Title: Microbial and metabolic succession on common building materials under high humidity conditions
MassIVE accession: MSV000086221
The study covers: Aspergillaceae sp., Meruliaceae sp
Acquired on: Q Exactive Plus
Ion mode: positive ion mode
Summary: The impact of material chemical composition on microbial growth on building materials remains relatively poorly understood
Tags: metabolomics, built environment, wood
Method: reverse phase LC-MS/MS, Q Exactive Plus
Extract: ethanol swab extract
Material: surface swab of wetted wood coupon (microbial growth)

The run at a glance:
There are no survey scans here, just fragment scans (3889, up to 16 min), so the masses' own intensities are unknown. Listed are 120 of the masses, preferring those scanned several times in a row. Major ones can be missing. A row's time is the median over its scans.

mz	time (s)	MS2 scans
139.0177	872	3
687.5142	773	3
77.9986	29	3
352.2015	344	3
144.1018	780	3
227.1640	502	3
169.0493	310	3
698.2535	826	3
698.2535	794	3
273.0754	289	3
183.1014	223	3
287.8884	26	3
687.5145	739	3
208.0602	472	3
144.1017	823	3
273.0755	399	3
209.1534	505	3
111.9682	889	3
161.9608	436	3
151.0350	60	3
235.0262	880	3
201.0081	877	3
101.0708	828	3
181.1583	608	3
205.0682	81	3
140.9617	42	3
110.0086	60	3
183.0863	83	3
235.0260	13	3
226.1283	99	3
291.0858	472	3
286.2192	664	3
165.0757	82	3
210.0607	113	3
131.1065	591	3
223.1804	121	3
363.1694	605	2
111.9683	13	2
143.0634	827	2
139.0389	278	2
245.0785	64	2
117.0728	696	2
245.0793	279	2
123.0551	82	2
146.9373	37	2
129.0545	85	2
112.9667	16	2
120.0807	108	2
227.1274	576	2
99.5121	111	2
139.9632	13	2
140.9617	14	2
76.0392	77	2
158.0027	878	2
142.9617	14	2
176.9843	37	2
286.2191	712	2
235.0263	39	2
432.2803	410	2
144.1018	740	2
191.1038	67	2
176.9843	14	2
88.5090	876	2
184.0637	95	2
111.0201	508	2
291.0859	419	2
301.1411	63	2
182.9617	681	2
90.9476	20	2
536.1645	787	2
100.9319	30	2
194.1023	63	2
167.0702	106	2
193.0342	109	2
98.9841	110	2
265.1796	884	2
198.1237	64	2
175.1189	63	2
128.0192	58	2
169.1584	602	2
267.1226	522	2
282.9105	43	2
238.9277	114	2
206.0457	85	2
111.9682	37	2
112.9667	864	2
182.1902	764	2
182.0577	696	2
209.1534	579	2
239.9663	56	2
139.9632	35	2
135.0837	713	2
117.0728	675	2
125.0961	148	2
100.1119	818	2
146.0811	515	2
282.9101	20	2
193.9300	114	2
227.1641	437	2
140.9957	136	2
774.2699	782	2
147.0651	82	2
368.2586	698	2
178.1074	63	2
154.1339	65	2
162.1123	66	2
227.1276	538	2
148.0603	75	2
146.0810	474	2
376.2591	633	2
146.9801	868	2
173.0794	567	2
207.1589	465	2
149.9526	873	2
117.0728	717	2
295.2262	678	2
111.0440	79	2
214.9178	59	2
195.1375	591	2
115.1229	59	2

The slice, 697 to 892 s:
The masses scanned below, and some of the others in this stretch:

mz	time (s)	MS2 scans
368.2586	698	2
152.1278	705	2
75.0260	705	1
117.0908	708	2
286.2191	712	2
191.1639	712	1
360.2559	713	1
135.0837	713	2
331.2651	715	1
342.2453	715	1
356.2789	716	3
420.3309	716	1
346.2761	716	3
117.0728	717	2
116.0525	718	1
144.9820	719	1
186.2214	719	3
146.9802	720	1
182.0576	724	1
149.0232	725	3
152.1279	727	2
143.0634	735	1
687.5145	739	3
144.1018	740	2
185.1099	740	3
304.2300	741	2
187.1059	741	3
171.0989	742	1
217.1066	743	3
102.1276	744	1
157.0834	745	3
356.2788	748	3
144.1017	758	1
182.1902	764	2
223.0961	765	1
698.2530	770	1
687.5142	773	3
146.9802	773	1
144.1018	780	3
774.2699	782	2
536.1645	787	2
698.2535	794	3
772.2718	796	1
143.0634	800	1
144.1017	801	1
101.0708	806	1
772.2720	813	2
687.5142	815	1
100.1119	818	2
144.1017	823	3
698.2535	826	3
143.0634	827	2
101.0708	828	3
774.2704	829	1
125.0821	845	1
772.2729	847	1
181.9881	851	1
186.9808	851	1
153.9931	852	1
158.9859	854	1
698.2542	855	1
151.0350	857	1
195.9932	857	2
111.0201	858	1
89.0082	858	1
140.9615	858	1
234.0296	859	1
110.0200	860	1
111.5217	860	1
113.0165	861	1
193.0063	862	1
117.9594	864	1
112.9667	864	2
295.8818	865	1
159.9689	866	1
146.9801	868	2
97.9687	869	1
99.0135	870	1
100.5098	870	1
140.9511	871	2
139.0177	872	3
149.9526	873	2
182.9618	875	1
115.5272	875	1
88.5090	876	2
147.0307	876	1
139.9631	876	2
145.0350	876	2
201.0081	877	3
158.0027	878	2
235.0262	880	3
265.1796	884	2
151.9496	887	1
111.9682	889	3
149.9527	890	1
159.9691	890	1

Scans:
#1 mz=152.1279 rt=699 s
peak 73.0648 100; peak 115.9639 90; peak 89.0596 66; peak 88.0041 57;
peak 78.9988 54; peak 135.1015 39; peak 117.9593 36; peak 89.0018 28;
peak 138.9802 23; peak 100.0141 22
Tentatively 2-(2-Ethoxyethoxy)ethanol, CCOCCOCCO (C6H14O3, [M+NH4]+). Some main peaks are unassigned, so the spectrum may be mixed.

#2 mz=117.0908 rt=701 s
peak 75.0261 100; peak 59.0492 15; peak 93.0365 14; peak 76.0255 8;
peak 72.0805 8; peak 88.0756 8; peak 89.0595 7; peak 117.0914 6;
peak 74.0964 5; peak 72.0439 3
Ion formula C6H13O2+; adduct and structure open. May be an in-source fragment. Some main peaks are unassigned, so the spectrum may be mixed.

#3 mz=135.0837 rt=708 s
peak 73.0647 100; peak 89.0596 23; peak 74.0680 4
Ion C6H15OS+, likely [M+H]+ of C6H14OS; structure open.
Peak formulas, by exact mass:
m/z 73.0647 C4H9O+ loss of C2H6S

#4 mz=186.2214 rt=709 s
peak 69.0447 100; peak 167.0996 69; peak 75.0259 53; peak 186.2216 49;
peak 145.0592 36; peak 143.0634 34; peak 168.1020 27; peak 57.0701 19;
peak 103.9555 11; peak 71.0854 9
Ion formula probably C12H28N+. A better scan would help confirm this. Some main peaks are unassigned, so the spectrum may be mixed.

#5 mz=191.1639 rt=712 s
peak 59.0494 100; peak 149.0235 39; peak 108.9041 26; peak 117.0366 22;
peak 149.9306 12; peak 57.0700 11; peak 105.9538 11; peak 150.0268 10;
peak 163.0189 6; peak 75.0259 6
Ion C10H23O3+, likely [M+H]+ of C10H22O3; structure open. A better scan would help confirm this.
Peak formulas, by exact mass:
m/z 57.0700 C4H9+
m/z 59.0494 C3H7O+

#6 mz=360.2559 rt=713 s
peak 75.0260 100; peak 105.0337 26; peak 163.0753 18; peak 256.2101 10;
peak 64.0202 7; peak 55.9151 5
Ion C19H38NO3S+, likely [M+H]+ of C19H37NO3S; structure open.
Peak formulas, by exact mass:
m/z 75.0260 C3H7S+
m/z 105.0337 C7H5O+
m/z 163.0753 C10H11O2+
m/z 256.2101 C15H30NS+

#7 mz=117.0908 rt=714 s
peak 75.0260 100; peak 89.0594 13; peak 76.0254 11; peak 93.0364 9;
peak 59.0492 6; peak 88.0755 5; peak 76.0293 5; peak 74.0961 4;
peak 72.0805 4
Ion formula C6H13O2+; adduct and structure open. A better scan would help confirm this. Some main peaks are unassigned, so the spectrum may be mixed.

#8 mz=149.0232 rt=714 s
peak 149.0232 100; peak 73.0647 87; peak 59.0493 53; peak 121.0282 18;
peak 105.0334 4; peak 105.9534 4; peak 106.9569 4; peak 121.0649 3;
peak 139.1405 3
Ion formula C8H5O3+; adduct and structure open. May be an in-source fragment.

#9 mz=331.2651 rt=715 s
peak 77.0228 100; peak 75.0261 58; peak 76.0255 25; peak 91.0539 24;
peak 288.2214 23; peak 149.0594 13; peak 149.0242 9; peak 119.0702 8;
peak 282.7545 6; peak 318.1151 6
Fragments with one fitting formula: 119.0702 C5H11O3+, 91.0539 C7H7+, 77.0228 C2H5O3+. No formula scored well. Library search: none.

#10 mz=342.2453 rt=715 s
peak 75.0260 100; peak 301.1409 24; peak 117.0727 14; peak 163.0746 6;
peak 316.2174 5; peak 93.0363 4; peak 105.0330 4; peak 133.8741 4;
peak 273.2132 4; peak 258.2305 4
Ion formula probably C19H36NO2S+. This ion alone may not settle the call.
Peak formulas, by exact mass:
m/z 75.0260 C3H7S+
m/z 117.0727 C6H13S+
m/z 163.0746 C10H11O2+

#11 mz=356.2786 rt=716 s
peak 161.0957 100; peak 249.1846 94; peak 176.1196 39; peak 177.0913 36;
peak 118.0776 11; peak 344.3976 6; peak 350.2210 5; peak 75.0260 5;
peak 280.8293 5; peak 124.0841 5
Tentatively 1,4-bis(2-tert-butylperoxypropan-2-yl)benzene, CC(C)(C)OOC(C)(C)c1ccc(C(C)(C)OOC(C)(C)C)cc1 (C20H34O4, [M+NH4]+).
Peak formulas, by exact mass:
m/z 118.0776 C9H10+•
m/z 161.0957 C11H13O+
m/z 176.1196 C12H16O+•
m/z 177.0913 C11H13O2+
Possible structures for C20H34O4 [M+NH4]+ (probability):
1,4-bis(2-tert-butylperoxypropan-2-yl)benzene, CC(C)(C)OOC(C)(C)c1ccc(C(C)(C)OOC(C)(C)C)cc1, p=0.55
none of these, p=0.45

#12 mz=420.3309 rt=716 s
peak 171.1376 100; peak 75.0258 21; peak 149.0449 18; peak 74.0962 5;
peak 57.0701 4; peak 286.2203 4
Ion C22H46NO6+, likely [M+NH4]+ of C22H42O6; structure open.
Peak formulas, by exact mass:
m/z 57.0701 C4H9+
m/z 149.0449 C5H9O5+
m/z 171.1376 C10H19O2+
Possible structures for C22H42O6 [M+NH4]+ (probability):
Triethylene glycol bis(2-ethylhexanoate), CCCCC(CC)C(=O)OCCOCCOCCOC(=O)C(CC)CCCC, p=0.22
2-[2-(2-octanoyloxyethoxy)ethoxy]ethyl octanoate, CCCCCCCC(=O)OCCOCCOCCOC(=O)CCCCCCC, p=0.04
none of these, p=0.74

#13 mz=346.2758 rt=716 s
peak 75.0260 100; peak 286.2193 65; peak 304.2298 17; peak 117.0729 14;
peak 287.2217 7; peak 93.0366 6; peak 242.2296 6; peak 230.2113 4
Mass differences fit C3H6 to 304.2298. Tentative formulas, best first: C19H40NO2S+, score 0.42. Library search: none.

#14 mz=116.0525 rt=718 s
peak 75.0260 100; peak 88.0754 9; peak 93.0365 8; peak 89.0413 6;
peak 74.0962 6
Ion formula probably C5H10NS+.
Peak formulas, by exact mass:
m/z 75.0260 C3H7S+ loss of C2H3N
m/z 89.0413 C4H9S+ loss of HCN

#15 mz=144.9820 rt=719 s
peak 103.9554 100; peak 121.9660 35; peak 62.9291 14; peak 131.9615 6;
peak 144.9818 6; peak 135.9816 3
Reads as inorganic or metal-containing ion.

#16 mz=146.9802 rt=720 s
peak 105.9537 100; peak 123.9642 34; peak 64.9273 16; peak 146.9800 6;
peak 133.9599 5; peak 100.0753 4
Reads as inorganic or metal-containing ion. A better scan would help confirm this.

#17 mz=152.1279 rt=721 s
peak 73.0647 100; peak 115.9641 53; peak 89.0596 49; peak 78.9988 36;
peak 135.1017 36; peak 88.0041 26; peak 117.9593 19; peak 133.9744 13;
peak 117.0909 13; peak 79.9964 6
Tentatively 2-(2-Ethoxyethoxy)ethanol, CCOCCOCCO (C6H14O3, [M+NH4]+).
Peak formulas, by exact mass:
m/z 73.0647 C4H9O+
m/z 89.0596 C4H9O2+
m/z 117.0909 C6H13O2+ loss of H2O + NH3
m/z 135.1017 C6H15O3+ loss of NH3
Possible structures for C6H14O3 [M+NH4]+ (probability):
2-(2-Ethoxyethoxy)ethanol, CCOCCOCCO, p=0.67
none of these, p=0.33

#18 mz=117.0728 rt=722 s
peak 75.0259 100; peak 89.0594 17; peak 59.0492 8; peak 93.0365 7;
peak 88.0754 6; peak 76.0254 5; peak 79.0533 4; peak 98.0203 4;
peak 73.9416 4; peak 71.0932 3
Mass differences fit C3H6 to 75.0259. Tentative formulas, best first: C6H13S+, score 0.16. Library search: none.

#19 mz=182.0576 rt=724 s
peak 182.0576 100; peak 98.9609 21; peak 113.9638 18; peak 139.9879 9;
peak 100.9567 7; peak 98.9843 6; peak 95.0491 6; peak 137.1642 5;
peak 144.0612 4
Reads as inorganic or metal-containing ion.

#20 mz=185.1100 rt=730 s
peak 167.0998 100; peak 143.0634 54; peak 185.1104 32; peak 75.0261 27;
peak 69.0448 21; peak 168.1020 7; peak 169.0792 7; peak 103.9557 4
Mass differences fit H2O to 167.0998, C3H6 to 143.0634. Fragments with one fitting formula: 69.0448 C3H5N2+. No formula scored well. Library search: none.

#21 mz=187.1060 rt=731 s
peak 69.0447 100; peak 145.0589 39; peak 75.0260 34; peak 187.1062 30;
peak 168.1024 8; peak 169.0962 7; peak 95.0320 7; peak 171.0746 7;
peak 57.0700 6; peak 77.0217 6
Mass differences fit C3H6 to 145.0589. Fragments with one fitting formula: 69.0447 C3H5N2+, 57.0700 C4H9+. No formula scored well. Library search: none.

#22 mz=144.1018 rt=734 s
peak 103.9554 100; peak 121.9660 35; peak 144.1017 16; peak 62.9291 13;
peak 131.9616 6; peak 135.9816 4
Ion formula probably C7H14NO2+. Some main peaks are unassigned, so the spectrum may be mixed.

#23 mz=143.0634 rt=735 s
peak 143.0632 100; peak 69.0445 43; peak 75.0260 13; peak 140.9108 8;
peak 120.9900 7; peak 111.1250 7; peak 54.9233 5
Ion C6H11N2S+, likely [M+H]+ of C6H10N2S; structure open.
Peak formulas, by exact mass:
m/z 69.0445 C3H5N2+ loss of C3H6S
m/z 75.0260 C3H7S+ loss of C3H4N2
m/z 143.0632 C6H11N2S+ (precursor)
Possible structures for C6H10N2S [M+H]+ (probability):
3-imidazol-1-ylpropane-1-thiol, SCCCn1ccnc1, p=0.14
2-pyrazol-1-ylpropane-2-thiol, CC(C)(S)n1cccn1, p=0.06
1-imidazol-1-ylpropane-2-thiol, CC(S)Cn1ccnc1, p=0.05
none of these, p=0.75

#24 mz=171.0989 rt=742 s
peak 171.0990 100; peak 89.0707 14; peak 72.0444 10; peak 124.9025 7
Ion formula C7H16NaO3+; adduct and structure open. This ion alone may not settle the call.

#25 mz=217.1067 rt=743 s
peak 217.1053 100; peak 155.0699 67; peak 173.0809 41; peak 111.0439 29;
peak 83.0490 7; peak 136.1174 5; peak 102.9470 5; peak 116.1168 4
Ion C10H17O5+, likely [M+H]+ of C10H16O5; structure open.
Peak formulas, by exact mass:
m/z 83.0490 C5H7O+
m/z 111.0439 C6H7O2+
m/z 155.0699 C8H11O3+ loss of C2H6O2
m/z 173.0809 C8H13O4+ loss of C2H4O
m/z 217.1053 C10H17O5+ (precursor)

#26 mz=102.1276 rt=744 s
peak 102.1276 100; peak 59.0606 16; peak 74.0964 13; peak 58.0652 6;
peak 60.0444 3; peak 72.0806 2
Ion formula C6H16N+; adduct and structure open.

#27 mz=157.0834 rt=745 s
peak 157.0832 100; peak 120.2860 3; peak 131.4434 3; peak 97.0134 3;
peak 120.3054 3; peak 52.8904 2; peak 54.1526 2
Ion formula C6H14NaO3+; adduct and structure open. This ion alone may not settle the call.

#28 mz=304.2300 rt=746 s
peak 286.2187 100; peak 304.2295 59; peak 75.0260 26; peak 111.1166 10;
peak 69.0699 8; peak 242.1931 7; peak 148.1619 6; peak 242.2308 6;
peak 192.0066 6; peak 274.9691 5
Ion formula probably C16H34NO2S+. A better scan would help confirm this.
Peak formulas, by exact mass:
m/z 69.0699 C5H9+
m/z 75.0260 C3H7S+
m/z 111.1166 C8H15+
m/z 242.1931 C14H28NS+ loss of C2H6O2
m/z 286.2187 C16H32NOS+ loss of H2O
m/z 304.2295 C16H34NO2S+ (precursor)
Possible structures for C16H33NO2S [M+H]+ (probability):
4-[[methyl(9-sulfanylnonyl)amino]methyl]oxan-4-ol, CN(CCCCCCCCCS)CC1(O)CCOCC1, p=0.18
none of these, p=0.82

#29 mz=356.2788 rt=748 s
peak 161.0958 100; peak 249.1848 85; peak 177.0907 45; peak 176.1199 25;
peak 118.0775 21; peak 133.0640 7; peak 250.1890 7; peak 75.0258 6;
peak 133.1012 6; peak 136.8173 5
Tentatively 1,4-bis(2-tert-butylperoxypropan-2-yl)benzene, CC(C)(C)OOC(C)(C)c1ccc(C(C)(C)OOC(C)(C)C)cc1 (C20H34O4, [M+NH4]+).
Peak formulas, by exact mass:
m/z 118.0775 C9H10+•
m/z 133.0640 C9H9O+
m/z 133.1012 C10H13+
m/z 161.0958 C11H13O+
m/z 176.1199 C12H16O+•
m/z 177.0907 C11H13O2+
Possible structures for C20H34O4 [M+NH4]+ (probability):
1,4-bis(2-tert-butylperoxypropan-2-yl)benzene, CC(C)(C)OOC(C)(C)c1ccc(C(C)(C)OOC(C)(C)C)cc1, p=0.56
none of these, p=0.44

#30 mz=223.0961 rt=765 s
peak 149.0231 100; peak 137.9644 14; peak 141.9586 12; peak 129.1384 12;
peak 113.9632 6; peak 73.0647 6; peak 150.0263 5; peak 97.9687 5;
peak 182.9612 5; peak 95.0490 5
Diethyl phthalate, CCOC(=O)c1ccccc1C(=O)OCC or a close isomer (C12H14O4, [M+H]+). Likely class: Benzene and substituted derivatives.
Peak formulas, by exact mass:
m/z 73.0647 C4H9O+
m/z 95.0490 C6H7O+
m/z 149.0231 C8H5O3+ loss of C4H10O
Possible structures for C12H14O4 [M+H]+ (probability):
Diethyl phthalate, CCOC(=O)c1ccccc1C(=O)OCC, p=0.47
none of these, p=0.53

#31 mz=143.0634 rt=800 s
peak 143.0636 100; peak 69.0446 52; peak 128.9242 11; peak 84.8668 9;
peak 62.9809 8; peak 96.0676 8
Ion C6H11N2S+, likely [M+H]+ of C6H10N2S; structure open.
Peak formulas, by exact mass:
m/z 69.0446 C3H5N2+ loss of C3H6S
m/z 143.0636 C6H11N2S+ (precursor)

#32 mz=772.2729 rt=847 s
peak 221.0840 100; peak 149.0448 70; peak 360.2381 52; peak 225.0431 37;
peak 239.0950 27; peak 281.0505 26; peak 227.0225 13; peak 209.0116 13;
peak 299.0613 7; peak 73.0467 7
Reads as siloxane background ion.

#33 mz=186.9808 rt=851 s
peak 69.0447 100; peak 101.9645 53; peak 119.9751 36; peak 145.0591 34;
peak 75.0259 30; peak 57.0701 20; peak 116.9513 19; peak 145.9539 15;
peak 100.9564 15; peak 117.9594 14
Reads as inorganic or metal-containing ion. A better scan would help confirm this.

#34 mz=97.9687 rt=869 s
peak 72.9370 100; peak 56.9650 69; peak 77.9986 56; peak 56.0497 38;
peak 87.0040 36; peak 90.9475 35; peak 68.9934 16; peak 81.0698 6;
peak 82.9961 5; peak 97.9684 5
No formula scored well. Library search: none.

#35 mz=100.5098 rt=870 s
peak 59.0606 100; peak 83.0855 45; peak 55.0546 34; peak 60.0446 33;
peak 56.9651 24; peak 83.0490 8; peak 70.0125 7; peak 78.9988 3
No formula scored well. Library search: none.

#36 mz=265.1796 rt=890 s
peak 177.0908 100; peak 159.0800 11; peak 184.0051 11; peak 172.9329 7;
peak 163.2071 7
Ion formula C16H25O3+; adduct and structure open.
Peak formulas, by exact mass:
m/z 177.0908 C11H13O2+ loss of C5H12O

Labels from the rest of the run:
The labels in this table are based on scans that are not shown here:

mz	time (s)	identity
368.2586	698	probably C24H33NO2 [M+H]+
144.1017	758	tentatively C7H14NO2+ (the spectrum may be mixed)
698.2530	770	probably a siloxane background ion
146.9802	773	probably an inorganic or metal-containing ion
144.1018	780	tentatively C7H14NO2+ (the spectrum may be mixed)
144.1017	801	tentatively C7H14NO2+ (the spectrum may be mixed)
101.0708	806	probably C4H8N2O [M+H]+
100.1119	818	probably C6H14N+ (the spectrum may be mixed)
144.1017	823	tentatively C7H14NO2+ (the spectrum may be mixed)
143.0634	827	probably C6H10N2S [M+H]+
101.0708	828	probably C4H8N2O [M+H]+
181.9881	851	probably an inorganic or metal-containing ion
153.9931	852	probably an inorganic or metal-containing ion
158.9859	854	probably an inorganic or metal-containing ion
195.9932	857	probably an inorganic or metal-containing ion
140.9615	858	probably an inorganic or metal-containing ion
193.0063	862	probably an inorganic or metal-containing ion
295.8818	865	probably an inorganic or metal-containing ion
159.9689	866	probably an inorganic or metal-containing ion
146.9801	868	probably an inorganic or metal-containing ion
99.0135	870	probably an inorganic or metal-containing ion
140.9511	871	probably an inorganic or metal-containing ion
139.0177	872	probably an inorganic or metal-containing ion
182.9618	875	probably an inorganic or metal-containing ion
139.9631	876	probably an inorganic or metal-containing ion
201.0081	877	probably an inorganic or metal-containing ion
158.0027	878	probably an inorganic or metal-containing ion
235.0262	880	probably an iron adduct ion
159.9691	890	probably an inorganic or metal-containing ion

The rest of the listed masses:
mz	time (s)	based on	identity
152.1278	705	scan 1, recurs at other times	tentatively 2-(2-Ethoxyethoxy)ethanol, C6H14O3 [M+NH4]+ (the spectrum may be mixed), usually a lab contaminant (perhaps background, or a peak's tail)
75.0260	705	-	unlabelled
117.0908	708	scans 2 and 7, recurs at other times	probably C6H13O2+ (the spectrum may be mixed) (perhaps background, or a peak's tail)
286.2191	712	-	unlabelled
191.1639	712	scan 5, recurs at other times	probably C10H22O3 [M+H]+ (perhaps background, or a peak's tail)
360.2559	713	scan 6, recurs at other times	probably C19H37NO3S [M+H]+ (perhaps background, or a peak's tail)
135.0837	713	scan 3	probably C6H14OS [M+H]+
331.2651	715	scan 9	unlabelled
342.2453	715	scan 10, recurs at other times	tentatively C19H36NO2S+ (perhaps background, or a peak's tail)
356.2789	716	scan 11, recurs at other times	tentatively 1,4-bis(2-tert-butylperoxypropan-2-yl)benzene, C20H34O4 [M+NH4]+, usually a lab contaminant (perhaps background, or a peak's tail)
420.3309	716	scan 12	probably C22H42O6 [M+NH4]+
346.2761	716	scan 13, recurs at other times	unlabelled (perhaps background, or a peak's tail)
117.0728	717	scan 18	unlabelled
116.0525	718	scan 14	tentatively C5H10NS+
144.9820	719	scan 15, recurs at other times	probably an inorganic or metal-containing ion (perhaps background, or a peak's tail)
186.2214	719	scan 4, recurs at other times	tentatively C12H28N+ (the spectrum may be mixed) (perhaps background, or a peak's tail)
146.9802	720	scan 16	probably an inorganic or metal-containing ion
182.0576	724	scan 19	probably an inorganic or metal-containing ion
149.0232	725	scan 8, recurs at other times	probably C8H5O3+ (perhaps background, or a peak's tail)
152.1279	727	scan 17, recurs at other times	tentatively 2-(2-Ethoxyethoxy)ethanol, C6H14O3 [M+NH4]+, usually a lab contaminant (perhaps background, or a peak's tail)
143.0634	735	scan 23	probably C6H10N2S [M+H]+
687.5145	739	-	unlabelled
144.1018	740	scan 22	tentatively C7H14NO2+ (the spectrum may be mixed)
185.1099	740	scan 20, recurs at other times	unlabelled (perhaps background, or a peak's tail)
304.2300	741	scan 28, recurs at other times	tentatively C16H34NO2S+ (perhaps background, or a peak's tail)
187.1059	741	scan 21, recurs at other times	unlabelled (perhaps background, or a peak's tail)
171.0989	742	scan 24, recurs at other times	probably C7H16NaO3+ (perhaps background, or a peak's tail)
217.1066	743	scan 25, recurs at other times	probably C10H16O5 [M+H]+ (perhaps background, or a peak's tail)
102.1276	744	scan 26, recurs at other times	probably C6H16N+ (perhaps background, or a peak's tail)
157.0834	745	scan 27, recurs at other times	probably C6H14NaO3+ (perhaps background, or a peak's tail)
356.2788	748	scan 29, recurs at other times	tentatively 1,4-bis(2-tert-butylperoxypropan-2-yl)benzene, C20H34O4 [M+NH4]+, usually a lab contaminant (perhaps background, or a peak's tail)
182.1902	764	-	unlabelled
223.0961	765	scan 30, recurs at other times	Diethyl phthalate or an isomer, C12H14O4 [M+H]+, usually a lab contaminant (perhaps background, or a peak's tail)
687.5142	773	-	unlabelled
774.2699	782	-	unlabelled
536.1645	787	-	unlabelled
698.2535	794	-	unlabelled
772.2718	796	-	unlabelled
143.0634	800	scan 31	probably C6H10N2S [M+H]+
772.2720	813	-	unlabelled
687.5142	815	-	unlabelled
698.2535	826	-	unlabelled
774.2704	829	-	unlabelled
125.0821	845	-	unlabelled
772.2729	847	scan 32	probably a siloxane background ion
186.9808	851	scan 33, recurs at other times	probably an inorganic or metal-containing ion (perhaps background, or a peak's tail)
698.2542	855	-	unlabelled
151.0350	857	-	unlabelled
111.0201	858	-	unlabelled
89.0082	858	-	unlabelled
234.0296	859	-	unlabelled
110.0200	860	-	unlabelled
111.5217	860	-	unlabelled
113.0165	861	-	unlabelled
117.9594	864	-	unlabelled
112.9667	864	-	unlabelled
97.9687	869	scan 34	unlabelled
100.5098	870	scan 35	unlabelled
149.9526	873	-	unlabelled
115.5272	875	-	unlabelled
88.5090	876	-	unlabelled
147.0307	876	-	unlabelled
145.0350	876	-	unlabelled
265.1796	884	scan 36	C16H25O3+
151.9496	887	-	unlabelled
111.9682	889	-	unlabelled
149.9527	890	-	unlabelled